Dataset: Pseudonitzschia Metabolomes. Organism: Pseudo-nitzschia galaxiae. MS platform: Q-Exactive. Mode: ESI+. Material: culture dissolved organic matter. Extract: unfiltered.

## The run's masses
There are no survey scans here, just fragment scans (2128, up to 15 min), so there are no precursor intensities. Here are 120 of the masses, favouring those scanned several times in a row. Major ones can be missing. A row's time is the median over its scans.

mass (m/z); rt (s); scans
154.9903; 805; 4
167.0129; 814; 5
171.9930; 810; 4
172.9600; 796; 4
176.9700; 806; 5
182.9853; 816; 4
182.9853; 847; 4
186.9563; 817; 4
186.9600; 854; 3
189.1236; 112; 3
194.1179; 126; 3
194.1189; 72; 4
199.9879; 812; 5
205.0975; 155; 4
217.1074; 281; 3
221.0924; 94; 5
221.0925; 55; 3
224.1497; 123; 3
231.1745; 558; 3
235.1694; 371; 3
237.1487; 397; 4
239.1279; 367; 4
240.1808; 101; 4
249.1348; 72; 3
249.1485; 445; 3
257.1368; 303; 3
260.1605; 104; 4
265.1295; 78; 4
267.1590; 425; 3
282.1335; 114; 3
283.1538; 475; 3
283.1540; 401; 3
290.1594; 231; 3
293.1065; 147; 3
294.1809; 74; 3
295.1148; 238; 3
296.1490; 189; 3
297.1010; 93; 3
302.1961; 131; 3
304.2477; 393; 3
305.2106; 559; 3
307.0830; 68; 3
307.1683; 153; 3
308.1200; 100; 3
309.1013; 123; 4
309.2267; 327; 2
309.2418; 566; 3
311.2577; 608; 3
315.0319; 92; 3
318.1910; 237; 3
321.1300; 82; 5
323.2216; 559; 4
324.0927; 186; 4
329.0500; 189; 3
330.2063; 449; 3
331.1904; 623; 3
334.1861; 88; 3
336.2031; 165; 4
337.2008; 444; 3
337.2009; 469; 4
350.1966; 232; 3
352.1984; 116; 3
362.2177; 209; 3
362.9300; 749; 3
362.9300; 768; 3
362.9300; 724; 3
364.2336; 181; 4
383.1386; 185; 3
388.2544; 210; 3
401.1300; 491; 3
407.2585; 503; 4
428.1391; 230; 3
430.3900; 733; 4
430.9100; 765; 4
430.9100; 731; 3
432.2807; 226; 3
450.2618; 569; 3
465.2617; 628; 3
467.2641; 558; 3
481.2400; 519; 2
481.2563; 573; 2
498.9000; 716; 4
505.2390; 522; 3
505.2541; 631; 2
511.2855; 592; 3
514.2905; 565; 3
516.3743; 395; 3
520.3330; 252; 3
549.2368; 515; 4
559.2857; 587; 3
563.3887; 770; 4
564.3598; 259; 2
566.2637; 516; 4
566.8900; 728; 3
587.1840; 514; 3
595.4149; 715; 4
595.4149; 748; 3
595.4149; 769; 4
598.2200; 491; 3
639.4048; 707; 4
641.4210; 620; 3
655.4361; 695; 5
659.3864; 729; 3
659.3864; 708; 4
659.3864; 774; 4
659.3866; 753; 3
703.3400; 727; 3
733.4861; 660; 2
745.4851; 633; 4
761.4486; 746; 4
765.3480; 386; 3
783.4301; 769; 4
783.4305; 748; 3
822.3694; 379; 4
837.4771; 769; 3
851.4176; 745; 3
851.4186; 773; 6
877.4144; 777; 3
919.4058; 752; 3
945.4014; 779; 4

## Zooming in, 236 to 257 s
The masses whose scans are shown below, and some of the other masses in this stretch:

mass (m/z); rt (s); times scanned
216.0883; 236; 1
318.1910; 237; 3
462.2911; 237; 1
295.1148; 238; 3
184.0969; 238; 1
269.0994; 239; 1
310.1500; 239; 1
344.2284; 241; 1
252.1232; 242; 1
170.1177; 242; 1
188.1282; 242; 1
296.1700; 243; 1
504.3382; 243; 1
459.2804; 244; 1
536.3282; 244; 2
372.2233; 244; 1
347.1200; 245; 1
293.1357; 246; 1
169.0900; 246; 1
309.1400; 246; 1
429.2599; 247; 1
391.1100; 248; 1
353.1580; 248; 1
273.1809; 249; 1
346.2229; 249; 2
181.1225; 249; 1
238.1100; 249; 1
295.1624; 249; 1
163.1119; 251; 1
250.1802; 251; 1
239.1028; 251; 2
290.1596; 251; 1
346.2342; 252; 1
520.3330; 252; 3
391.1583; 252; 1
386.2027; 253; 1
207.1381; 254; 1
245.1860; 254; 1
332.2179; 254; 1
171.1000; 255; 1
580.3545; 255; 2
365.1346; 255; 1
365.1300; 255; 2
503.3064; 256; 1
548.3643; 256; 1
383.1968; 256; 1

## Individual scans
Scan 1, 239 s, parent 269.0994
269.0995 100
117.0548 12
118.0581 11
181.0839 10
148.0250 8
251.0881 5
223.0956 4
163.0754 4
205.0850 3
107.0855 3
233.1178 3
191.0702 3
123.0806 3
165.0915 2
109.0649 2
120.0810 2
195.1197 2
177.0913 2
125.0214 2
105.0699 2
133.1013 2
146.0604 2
Losses from the precursor: H2O to 251.0881. Fragments with one fitting formula: 123.0806 C8H11O+, 120.0810 C8H10N+, 117.0548 C5H9O3+, 109.0649 C7H9O+, 107.0855 C8H11+, 105.0699 C8H9+. Commonly read as 120.0810 (phenylalanine immonium), though other structures fit. No confident formula. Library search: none.

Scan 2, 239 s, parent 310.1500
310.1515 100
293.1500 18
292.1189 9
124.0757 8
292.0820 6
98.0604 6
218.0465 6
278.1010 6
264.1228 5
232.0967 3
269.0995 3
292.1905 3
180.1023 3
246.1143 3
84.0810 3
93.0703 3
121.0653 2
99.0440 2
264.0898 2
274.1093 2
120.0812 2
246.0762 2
Fragments with one fitting formula: 99.0440 C5H7O2+, 98.0604 C5H8NO+, 93.0703 C7H9+, 84.0810 C5H10N+. No confident formula. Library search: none.

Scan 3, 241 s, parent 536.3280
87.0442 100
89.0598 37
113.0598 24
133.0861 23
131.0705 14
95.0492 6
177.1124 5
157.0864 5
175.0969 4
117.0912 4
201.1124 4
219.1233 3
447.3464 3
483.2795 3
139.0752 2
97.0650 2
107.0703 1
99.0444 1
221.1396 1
C22H50NO13+; most likely C22H46O13 as [M+NH4]+. No structure assigned. Estimated probability 0.84. Class: Organooxygen compounds.
Peaks: 177.1124: C8H17O4+; 175.0969: C8H15O4+; 157.0864: C8H13O3+; 133.0861: C6H13O3+; 131.0705: C6H11O3+; 117.0912: C6H13O2+; 113.0598: C6H9O2+; 95.0492: C6H7O+; 89.0598: C4H9O2+; 87.0442: C4H7O2+

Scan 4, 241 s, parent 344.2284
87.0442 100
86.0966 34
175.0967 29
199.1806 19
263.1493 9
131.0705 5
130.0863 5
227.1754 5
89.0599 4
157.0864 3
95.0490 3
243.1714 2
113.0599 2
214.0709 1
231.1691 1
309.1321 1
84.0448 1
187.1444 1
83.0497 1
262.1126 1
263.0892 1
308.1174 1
Tentative composition C14H34NO8+. This ion alone may not settle the call. Estimated probability 0.60.
Peaks: 263.1493: C12H23O6+; 175.0967: C8H15O4+; 131.0705: C6H11O3+; 130.0863: C6H12NO2+; 87.0442: C4H7O2+; 86.0966: C5H12N+

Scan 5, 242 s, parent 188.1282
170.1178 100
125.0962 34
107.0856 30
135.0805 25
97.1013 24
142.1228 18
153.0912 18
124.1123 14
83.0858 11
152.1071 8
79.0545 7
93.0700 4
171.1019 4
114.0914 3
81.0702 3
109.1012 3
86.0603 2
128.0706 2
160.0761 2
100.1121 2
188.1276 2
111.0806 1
[M+H]+ of C9H17NO3; best candidate, uncertain: 9-amino-9-oxononanoic acid, NC(=O)CCCCCCCC(=O)O. Estimated probability 0.53.
Chance of each structure for C9H17NO3 [M+H]+: 0.53 9-amino-9-oxononanoic acid, NC(=O)CCCCCCCC(=O)O; 0.07 8-amino-7-oxononanoic acid, CC(N)C(=O)CCCCCC(=O)O; 0.05 8-amino-2-methyl-8-oxooctanoic acid, CC(CCCCCC(N)=O)C(=O)O; 0.35 none of these
Peaks: 188.1276: C9H18NO3+ precursor; 171.1019: C9H15O3+; 170.1178: C9H16NO2+; 153.0912: C9H13O2+; 152.1071: C9H14NO+; 142.1228: C8H16NO+; 135.0805: C9H11O+; 125.0962: C8H13O+; 124.1123: C8H14N+; 107.0856: C8H11+; 97.1013: C7H13+; 93.0700: C7H9+; 83.0858: C6H11+; 79.0545: C6H7+

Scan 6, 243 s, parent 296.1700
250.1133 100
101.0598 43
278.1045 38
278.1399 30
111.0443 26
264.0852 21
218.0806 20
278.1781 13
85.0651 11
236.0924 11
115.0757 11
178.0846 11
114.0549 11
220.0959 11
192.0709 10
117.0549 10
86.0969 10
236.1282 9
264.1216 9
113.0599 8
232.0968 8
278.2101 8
Tentative composition C12H26NO7+. This spectrum alone may not be enough to confirm it.

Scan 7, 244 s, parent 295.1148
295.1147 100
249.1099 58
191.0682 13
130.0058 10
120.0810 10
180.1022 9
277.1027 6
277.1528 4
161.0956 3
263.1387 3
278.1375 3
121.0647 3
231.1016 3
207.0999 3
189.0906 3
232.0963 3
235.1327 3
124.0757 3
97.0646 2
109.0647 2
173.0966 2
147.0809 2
Losses from the precursor: CH2O2 to 249.1099. Fragments with one fitting formula: 120.0810 C8H10N+. Commonly read as 120.0810 (phenylalanine immonium), though other structures fit. Candidate ion formulas, none certain: C11H23N2O3S2+ 0.17. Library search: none.

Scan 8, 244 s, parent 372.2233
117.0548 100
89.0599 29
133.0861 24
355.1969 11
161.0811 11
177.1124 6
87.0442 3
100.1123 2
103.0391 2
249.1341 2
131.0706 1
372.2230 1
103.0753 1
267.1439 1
Likely COC(=O)COCCOCCOCCOCCOCCOCCO (C15H30O9, [M+NH4]+). Estimated probability 0.73. Class: Carboxylic acids and derivatives.
Chance of each structure for C15H30O9 [M+NH4]+: 0.73 COC(=O)COCCOCCOCCOCCOCCOCCO; 0.05 O=C(O)CCOCCOCCOCCOCCOCCOCCO; 0.22 none of these
Peaks: 372.2230: C15H34NO9+ precursor; 355.1969: C15H31O9+; 177.1124: C8H17O4+; 161.0811: C7H13O4+; 133.0861: C6H13O3+; 117.0548: C5H9O3+; 89.0599: C4H9O2+

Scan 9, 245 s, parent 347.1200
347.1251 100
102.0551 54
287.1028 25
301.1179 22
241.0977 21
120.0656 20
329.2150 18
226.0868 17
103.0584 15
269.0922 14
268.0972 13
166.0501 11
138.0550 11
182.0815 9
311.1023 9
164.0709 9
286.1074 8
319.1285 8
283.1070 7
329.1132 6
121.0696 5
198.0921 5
Probably not a sample metabolite as such: calcium adduct ion, CaC17H24N2OCl+. Estimated probability 0.52.

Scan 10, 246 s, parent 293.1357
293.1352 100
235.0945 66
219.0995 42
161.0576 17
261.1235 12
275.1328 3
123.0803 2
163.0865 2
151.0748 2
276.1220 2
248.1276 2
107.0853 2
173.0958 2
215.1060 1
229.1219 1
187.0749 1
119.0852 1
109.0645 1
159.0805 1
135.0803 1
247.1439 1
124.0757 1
Tentative composition C14H22NaO5+. This ion alone may not settle the call. Estimated probability 0.70.
Peaks: 293.1352: C14H22NaO5+ precursor; 235.0945: C11H16NaO4+; 219.0995: C11H16NaO3+; 161.0576: C8H10NaO2+

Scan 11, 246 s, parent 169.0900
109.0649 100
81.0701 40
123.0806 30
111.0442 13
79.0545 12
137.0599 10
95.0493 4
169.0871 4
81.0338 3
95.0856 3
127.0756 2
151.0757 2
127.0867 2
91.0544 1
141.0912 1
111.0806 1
No confident formula. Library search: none.

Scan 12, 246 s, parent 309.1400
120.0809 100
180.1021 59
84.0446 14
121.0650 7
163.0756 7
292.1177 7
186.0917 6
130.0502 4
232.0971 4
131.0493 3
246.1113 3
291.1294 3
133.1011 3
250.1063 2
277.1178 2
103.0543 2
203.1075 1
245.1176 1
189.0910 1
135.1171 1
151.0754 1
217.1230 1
Fragments with one fitting formula: 120.0809 C8H10N+, 84.0446 C4H6NO+. Commonly read as 120.0809 (phenylalanine immonium), though other structures fit. No confident formula. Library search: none.

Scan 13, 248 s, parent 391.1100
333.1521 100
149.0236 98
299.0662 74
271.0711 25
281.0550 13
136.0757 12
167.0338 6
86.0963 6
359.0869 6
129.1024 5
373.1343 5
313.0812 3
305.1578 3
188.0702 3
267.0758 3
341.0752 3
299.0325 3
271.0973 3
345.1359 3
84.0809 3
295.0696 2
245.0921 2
Fragments with one fitting formula: 136.0757 C8H10NO+, 129.1024 C6H13N2O+, 86.0963 C5H12N+. No confident formula. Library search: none.

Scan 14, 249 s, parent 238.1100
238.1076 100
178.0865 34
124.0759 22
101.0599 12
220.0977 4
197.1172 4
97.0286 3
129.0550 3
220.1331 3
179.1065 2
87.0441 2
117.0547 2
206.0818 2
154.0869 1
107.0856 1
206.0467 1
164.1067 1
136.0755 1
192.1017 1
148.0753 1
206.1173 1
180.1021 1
C12H16NO4+; most likely C12H15NO4 as [M+H]+. No structure assigned. Estimated probability 0.82.
Peaks: 238.1076: C12H16NO4+ precursor; 220.0977: C12H14NO3+; 206.0818: C11H12NO3+; 179.1065: C11H15O2+; 178.0865: C10H12NO2+; 154.0869: C8H12NO2+; 129.0550: C6H9O3+; 124.0759: C7H10NO+; 117.0547: C5H9O3+; 101.0599: C5H9O2+; 97.0286: C5H5O2+; 87.0441: C4H7O2+

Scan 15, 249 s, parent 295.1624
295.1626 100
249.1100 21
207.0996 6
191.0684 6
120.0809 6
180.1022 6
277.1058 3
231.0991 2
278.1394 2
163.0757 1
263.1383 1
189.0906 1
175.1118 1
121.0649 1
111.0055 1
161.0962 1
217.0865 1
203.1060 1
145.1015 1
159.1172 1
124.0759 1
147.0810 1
C13H24N2NaO4+; most likely C13H24N2O4 as [M+Na]+. No structure assigned. This ion alone may not settle the call. Estimated probability 0.83.
Peaks: 295.1626: C13H24N2NaO4+ precursor; 249.1100: C12H18NaO4+; 207.0996: C10H16NaO3+; 203.1060: C13H15O2+; 191.0684: C9H12NaO3+; 189.0906: C12H13O2+; 180.1022: C10H14NO2+; 175.1118: C12H15O+; 163.0757: C10H11O2+; 161.0962: C11H13O+; 159.1172: C12H15+; 147.0810: C10H11O+; 145.1015: C11H13+; 124.0759: C7H10NO+; 121.0649: C8H9O+; 120.0809: C8H10N+; 111.0055: C3H4NaO3+

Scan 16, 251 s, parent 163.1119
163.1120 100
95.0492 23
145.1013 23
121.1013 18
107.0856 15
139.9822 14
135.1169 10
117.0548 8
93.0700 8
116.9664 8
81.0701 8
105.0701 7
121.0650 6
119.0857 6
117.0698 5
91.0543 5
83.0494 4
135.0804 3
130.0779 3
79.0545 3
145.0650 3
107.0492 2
The ion is C11H15O+. Estimated probability 1.00.
Peaks: 163.1120: C11H15O+ precursor; 145.1013: C11H13+; 135.1169: C10H15+; 135.0804: C9H11O+; 130.0779: C10H10+•; 121.1013: C9H13+; 121.0650: C8H9O+; 119.0857: C9H11+; 117.0698: C9H9+; 107.0856: C8H11+; 107.0492: C7H7O+; 105.0701: C8H9+; 95.0492: C6H7O+; 93.0700: C7H9+; 91.0543: C7H7+; 83.0494: C5H7O+; 81.0701: C6H9+; 79.0545: C6H7+

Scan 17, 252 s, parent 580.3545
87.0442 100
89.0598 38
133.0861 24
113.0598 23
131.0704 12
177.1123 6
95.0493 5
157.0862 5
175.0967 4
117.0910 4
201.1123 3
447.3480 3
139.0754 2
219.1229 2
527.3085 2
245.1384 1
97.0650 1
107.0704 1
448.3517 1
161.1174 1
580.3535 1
Tentative composition C24H54NO14+. Estimated probability 0.66.
Chance of each structure for C24H50O14 [M+NH4]+: 0.20 OCCOCCOCCOCCOCCOCCOCCOCCOCCOCCOCCOCCOO; 0.04 OCCOCCOCCOCCOCCOCCOOCCOCCOCCOCCOCCOCCO; 0.76 none of these
Peaks: 580.3535: C24H54NO14+ precursor; 177.1123: C8H17O4+; 175.0967: C8H15O4+; 157.0862: C8H13O3+; 133.0861: C6H13O3+; 131.0704: C6H11O3+; 113.0598: C6H9O2+; 95.0493: C6H7O+; 89.0598: C4H9O2+; 87.0442: C4H7O2+

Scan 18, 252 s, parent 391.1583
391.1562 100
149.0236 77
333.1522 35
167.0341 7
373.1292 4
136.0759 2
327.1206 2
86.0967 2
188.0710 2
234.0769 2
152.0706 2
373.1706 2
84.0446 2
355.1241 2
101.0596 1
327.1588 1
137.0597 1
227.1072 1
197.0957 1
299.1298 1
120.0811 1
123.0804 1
C15H28NaO10+; most likely C15H28O10 as [M+Na]+. No structure assigned. This scan alone may not settle the call. Estimated probability 0.70.
Chance of each structure for C15H28O10 [M+Na]+: 0.28 COC(=O)COCCOCCOCCOCCOCCOCC(=O)O; 0.72 none of these
Peaks: 391.1562: C15H28NaO10+ precursor; 333.1522: C13H26NaO8+; 167.0341: C8H7O4+; 149.0236: C8H5O3+

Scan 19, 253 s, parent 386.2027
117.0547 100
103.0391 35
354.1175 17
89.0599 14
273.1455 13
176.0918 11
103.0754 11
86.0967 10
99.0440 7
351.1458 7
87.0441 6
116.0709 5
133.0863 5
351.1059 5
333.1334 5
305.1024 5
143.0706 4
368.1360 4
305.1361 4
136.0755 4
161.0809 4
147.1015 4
Appears at about the same time as scan 18, and the two masses fit one molecule, C15H28O10, as [M+Na]+ there and [M+NH4]+ here. [M+NH4]+ of C15H28O10; a weak lead is COC(=O)COCCOCCOCCOCCOCCOCC(=O)O or something close to it. Estimated probability 0.51.
Chance of each structure for C15H28O10 [M+NH4]+: 0.26 COC(=O)COCCOCCOCCOCCOCCOCC(=O)O; 0.74 none of these
Peaks: 176.0918: C7H14NO4+; 143.0706: C7H11O3+; 133.0863: C6H13O3+; 117.0547: C5H9O3+; 103.0754: C5H11O2+; 103.0391: C4H7O3+; 99.0440: C5H7O2+; 89.0599: C4H9O2+; 87.0441: C4H7O2+

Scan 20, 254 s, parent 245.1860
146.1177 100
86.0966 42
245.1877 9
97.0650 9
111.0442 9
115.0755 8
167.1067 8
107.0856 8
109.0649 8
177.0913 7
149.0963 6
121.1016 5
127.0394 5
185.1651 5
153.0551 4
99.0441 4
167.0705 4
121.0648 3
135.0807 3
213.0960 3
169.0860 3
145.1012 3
Tentative composition C12H25N2O3+. This ion alone may not settle the call. Estimated probability 0.82.
Peaks: 245.1877: C12H25N2O3+ precursor; 185.1651: C10H21N2O+; 167.1067: C10H15O2+; 149.0963: C10H13O+; 146.1177: C7H16NO2+; 127.0394: C6H7O3+; 121.1016: C9H13+; 115.0755: C6H11O2+; 111.0442: C6H7O2+; 109.0649: C7H9O+; 107.0856: C8H11+; 97.0650: C6H9O+; 86.0966: C5H12N+

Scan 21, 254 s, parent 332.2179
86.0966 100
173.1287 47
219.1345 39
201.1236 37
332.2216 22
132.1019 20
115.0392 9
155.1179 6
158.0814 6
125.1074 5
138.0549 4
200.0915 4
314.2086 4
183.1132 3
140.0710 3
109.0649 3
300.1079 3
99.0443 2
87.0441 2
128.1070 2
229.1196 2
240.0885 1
C15H30N3O5+; most likely C15H29N3O5 as [M+H]+. No structure assigned. Estimated probability 0.98.
Chance of each structure for C15H29N3O5 [M+H]+: 0.11 Ile-Ser-Ile, CCC(C)C(N)C(=O)NC(CO)C(=O)NC(C(=O)O)C(C)CC; 0.06 Leu-Ser-Leu, CC(C)CC(N)C(=O)NC(CO)C(=O)NC(CC(C)C)C(=O)O; 0.04 Ile-Ser-Leu, CCC(C)C(N)C(=O)NC(CO)C(=O)NC(CC(C)C)C(=O)O; 0.04 Leu-Ser-Ile, CCC(C)C(NC(=O)C(CO)NC(=O)C(N)CC(C)C)C(=O)O; 0.75 none of these
Peaks: 332.2216: C15H30N3O5+ precursor; 219.1345: C9H19N2O4+; 201.1236: C9H17N2O3+; 173.1287: C8H17N2O2+; 158.0814: C7H12NO3+; 155.1179: C8H15N2O+; 138.0549: C7H8NO2+; 132.1019: C6H14NO2+; 125.1074: C7H13N2+; 115.0392: C5H7O3+; 86.0966: C5H12N+

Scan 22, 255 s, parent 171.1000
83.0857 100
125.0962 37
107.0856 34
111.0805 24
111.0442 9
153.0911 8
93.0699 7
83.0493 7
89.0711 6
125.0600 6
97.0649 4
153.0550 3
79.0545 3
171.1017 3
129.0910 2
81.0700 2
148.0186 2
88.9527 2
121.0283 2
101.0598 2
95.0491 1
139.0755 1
C9H15O3+; most likely C9H14O3 as [M+H]+. No structure assigned. Estimated probability 0.78.
Peaks: 171.1017: C9H15O3+ precursor; 153.0911: C9H13O2+; 125.0962: C8H13O+; 125.0600: C7H9O2+; 111.0805: C7H11O+; 111.0442: C6H7O2+; 107.0856: C8H11+; 93.0699: C7H9+; 83.0857: C6H11+; 83.0493: C5H7O+

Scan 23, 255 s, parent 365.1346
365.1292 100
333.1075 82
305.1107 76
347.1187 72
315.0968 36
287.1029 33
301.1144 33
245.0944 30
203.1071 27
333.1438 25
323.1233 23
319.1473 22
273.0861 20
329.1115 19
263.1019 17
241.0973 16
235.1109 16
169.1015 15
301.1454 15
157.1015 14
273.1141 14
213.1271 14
Losses from the precursor: CH4O to 333.1075, C2H2O to 323.1233. Fragments with one fitting formula: 169.1015 C13H13+, 157.1015 C12H13+. No confident formula. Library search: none.

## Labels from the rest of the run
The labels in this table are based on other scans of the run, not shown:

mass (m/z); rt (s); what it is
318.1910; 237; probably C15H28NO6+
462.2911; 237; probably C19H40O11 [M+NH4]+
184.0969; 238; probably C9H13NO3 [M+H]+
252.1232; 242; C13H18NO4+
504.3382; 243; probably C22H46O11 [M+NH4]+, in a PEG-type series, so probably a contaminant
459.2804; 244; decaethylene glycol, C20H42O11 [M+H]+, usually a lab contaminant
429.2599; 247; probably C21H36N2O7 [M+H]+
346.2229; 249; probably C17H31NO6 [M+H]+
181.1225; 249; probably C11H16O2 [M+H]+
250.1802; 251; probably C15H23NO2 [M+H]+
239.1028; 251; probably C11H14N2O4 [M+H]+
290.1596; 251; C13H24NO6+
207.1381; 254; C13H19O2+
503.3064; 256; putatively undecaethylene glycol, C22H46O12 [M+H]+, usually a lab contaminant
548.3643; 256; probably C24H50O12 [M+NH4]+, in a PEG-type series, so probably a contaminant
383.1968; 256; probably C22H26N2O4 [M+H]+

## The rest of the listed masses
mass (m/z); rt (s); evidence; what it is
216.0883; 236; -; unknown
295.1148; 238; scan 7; unknown
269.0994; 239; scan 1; unknown
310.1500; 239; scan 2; unknown
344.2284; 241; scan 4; tentatively C14H34NO8+, in a PEG-type series, so probably a contaminant
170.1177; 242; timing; probably [M+H-H2O]+ of the molecule that gives 188.1282 (tentatively 9-amino-9-oxononanoic acid)
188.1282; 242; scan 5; tentatively 9-amino-9-oxononanoic acid, C9H17NO3 [M+H]+
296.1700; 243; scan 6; tentatively C12H26NO7+
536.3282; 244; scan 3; probably C22H46O13 [M+NH4]+, in a PEG-type series, so probably a contaminant
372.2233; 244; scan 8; likely COC(=O)COCCOCCOCCOCCOCCOCCO, C15H30O9 [M+NH4]+, usually a lab contaminant
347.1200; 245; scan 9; probably a calcium adduct ion
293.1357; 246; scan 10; tentatively C14H22NaO5+
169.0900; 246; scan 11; unknown
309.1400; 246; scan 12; unknown
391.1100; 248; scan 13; unknown
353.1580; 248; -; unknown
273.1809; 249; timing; probably [M+H]+ of the molecule that gives 295.1624 (C13H24N2O4)
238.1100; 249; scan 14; probably C12H15NO4 [M+H]+
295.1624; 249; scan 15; probably C13H24N2O4 [M+Na]+
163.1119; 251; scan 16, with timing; probably [M+H-H2O]+ of the molecule that gives 181.1225 (C11H16O2)
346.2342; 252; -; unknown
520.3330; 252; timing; probably [M+NH4]+ of the molecule that gives 503.3064 (putatively undecaethylene glycol), usually a lab contaminant
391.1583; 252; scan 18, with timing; probably [M+Na]+ of the molecule that gives 386.2027 (tentatively COC(=O)COCCOCCOCCOCCOCCOCC(=O)O or an isomer), usually a lab contaminant
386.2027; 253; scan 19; tentatively COC(=O)COCCOCCOCCOCCOCCOCC(=O)O or an isomer, C15H28O10 [M+NH4]+, usually a lab contaminant
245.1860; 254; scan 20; tentatively C12H25N2O3+
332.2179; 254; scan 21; probably C15H29N3O5 [M+H]+
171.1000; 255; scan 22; probably C9H14O3 [M+H]+
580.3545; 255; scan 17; tentatively C24H54NO14+, in a PEG-type series, so probably a contaminant
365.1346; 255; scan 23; unknown
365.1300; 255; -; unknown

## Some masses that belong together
- At 242 s, 2 masses probably come from one molecule, tentatively 9-amino-9-oxononanoic acid (C9H17NO3): 188.1282 [M+H]+ and 170.1177 [M+H-H2O]+.
- At 249 s, 2 masses probably come from one molecule, C11H16O2: 181.1225 [M+H]+ and 163.1119 [M+H-H2O]+.
- At 249 s, 2 masses probably come from one molecule, C13H24N2O4: 295.1624 [M+Na]+ and 273.1809 [M+H]+.
- At 253 s, 2 masses probably come from one molecule, tentatively COC(=O)COCCOCCOCCOCCOCCOCC(=O)O or an isomer (C15H28O10), usually a lab contaminant: 386.2027 [M+NH4]+ and 391.1583 [M+Na]+.
- At 256 s, 2 masses probably come from one molecule, putatively undecaethylene glycol (C22H46O12), usually a lab contaminant: 503.3064 [M+H]+ and 520.3330 [M+NH4]+.